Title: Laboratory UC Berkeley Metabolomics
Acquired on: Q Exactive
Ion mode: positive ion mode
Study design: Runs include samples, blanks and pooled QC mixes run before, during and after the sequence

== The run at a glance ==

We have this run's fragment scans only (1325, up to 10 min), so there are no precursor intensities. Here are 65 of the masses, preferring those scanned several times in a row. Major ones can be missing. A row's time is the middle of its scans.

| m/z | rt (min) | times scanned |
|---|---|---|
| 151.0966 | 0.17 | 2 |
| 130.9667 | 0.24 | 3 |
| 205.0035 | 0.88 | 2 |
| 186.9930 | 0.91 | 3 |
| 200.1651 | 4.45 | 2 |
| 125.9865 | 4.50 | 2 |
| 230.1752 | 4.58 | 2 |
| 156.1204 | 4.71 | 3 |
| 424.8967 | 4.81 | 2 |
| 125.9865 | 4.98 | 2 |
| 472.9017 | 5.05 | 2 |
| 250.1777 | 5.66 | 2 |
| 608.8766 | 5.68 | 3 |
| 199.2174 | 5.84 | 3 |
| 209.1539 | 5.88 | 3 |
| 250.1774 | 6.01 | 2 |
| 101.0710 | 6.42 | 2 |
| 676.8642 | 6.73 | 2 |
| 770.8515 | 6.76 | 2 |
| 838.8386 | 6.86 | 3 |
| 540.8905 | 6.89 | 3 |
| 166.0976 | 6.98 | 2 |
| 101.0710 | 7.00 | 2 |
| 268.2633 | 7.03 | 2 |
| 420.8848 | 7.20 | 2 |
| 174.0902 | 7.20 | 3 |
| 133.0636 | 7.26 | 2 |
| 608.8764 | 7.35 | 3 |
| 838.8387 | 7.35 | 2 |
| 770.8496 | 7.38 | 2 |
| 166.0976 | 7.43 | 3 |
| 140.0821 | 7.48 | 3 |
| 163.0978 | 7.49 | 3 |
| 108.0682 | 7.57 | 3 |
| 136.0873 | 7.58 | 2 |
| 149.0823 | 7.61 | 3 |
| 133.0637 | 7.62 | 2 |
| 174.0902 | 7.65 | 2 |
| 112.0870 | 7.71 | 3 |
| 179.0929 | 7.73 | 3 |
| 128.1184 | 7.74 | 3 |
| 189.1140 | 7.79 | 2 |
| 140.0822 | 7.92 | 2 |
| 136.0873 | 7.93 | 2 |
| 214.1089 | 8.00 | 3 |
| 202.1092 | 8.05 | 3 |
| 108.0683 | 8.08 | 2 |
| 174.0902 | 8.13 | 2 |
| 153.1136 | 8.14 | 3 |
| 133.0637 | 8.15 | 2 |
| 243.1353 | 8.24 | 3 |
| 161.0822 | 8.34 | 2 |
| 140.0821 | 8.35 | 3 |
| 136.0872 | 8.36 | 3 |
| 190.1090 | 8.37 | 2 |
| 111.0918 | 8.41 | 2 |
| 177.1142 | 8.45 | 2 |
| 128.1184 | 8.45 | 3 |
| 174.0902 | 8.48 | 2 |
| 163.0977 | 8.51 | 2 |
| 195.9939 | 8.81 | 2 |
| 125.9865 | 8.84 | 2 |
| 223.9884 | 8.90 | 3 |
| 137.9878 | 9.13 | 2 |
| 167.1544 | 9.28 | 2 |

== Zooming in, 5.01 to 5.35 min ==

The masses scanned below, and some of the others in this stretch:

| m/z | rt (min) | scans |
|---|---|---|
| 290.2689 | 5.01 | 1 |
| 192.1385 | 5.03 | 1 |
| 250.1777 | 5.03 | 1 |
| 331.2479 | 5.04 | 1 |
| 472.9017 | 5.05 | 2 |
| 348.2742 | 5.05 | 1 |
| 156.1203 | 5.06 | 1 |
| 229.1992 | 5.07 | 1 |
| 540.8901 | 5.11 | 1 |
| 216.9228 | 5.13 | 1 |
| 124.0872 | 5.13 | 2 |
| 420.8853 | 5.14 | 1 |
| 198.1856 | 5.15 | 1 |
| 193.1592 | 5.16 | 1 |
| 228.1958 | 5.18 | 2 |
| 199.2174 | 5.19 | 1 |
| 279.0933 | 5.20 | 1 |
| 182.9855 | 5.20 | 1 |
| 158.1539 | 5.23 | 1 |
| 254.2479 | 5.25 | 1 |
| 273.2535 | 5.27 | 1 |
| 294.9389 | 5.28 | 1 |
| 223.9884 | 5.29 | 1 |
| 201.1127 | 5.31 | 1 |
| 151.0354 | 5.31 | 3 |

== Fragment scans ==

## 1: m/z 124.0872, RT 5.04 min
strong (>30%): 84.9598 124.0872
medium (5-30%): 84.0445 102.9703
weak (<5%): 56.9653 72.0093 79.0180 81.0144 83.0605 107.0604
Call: Ion formula probably C6H10N3+. The call may need more than this one scan.

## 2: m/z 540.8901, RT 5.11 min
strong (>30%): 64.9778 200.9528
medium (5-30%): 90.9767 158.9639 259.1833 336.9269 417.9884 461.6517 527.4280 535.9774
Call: Reads as inorganic or metal-containing ion.

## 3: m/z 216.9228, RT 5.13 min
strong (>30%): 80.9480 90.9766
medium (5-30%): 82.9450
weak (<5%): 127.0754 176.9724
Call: Probably not a sample metabolite as such: salt cluster ion, C2O2ClF3Na3+.

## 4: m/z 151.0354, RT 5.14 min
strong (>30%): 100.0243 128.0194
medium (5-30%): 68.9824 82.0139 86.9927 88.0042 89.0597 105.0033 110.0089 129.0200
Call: Probably not a sample metabolite as such: magnesium adduct ion, MgC5H7N2O2+.

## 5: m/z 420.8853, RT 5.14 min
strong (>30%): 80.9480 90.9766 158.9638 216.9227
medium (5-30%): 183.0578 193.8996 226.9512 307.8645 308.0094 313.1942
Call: Reads as inorganic or metal-containing ion.

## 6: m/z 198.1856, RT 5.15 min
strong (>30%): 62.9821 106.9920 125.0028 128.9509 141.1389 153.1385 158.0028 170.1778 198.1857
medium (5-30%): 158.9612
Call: Ion formula probably C12H24NO+. The call may need more than this one scan. Much of the strong signal is not assigned to this ion.

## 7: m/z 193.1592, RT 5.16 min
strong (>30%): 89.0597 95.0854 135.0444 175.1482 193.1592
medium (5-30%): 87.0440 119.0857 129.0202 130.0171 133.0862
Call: Composition C13H21O+; not identified further. A better scan would help confirm this. Much of the strong signal is not assigned to this ion.

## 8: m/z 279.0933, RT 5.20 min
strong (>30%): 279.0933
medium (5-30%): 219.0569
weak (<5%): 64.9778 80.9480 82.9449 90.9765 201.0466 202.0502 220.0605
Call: Ion formula probably C18H16OP+.

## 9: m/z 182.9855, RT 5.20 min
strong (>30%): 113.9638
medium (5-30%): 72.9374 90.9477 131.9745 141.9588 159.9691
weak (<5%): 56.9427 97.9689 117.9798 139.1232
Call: Reads as inorganic or metal-containing ion.

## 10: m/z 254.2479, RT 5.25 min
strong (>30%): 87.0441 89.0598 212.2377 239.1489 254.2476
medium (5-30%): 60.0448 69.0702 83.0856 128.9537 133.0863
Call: Ion formula probably C16H32NO+. The call may need more than this one scan.

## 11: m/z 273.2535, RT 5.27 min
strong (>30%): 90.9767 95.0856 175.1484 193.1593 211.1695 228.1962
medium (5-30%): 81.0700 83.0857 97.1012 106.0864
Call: Losses from the precursor: C2H7N to 228.1962. By mass alone: 106.0864 C4H12NO2+, 97.1012 C7H13+, 95.0856 C7H11+, 83.0857 C6H11+, 81.0700 C6H9+.

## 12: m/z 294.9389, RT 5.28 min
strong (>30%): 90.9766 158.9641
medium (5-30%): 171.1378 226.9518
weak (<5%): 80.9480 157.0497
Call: Reads as salt cluster ion.

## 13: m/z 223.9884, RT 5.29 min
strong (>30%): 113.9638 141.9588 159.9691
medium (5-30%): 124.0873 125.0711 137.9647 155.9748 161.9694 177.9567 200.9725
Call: Reads as inorganic or metal-containing ion.

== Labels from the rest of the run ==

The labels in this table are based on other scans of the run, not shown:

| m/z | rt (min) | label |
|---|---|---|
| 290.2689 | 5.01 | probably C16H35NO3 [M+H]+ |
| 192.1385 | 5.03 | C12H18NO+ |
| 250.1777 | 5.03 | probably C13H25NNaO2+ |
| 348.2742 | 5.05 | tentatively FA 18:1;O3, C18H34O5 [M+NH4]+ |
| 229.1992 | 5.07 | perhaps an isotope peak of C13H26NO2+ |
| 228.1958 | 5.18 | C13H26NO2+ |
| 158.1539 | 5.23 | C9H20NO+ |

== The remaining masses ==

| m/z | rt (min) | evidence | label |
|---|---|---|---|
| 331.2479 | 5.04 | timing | probably [M+H]+ of the molecule that gives 348.2742 (tentatively FA 18:1;O3) |
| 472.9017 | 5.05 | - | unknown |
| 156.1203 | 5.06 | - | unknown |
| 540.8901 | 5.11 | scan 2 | probably an inorganic or metal-containing ion |
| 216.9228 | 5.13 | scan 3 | probably a salt cluster ion |
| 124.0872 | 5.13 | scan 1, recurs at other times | tentatively C6H10N3+ (perhaps background, or a peak's tail) |
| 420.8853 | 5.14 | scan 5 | probably an inorganic or metal-containing ion |
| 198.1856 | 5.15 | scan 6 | tentatively C12H24NO+ (the spectrum may be mixed) |
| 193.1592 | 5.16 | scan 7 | probably C13H21O+ (the spectrum may be mixed) |
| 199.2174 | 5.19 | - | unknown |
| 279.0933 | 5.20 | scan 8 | tentatively C18H16OP+ |
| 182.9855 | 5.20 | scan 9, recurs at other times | probably an inorganic or metal-containing ion (perhaps background, or a peak's tail) |
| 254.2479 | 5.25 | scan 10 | tentatively C16H32NO+ |
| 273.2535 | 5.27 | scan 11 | unknown |
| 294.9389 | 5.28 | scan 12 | probably a salt cluster ion |
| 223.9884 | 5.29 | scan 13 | probably an inorganic or metal-containing ion |
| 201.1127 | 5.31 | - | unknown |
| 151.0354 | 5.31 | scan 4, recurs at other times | probably a magnesium adduct ion (perhaps background, or a peak's tail) |

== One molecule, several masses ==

- At 5.05 min, 2 masses probably come from one molecule, tentatively FA 18:1;O3 (C18H34O5): 348.2742 [M+NH4]+ and 331.2479 [M+H]+.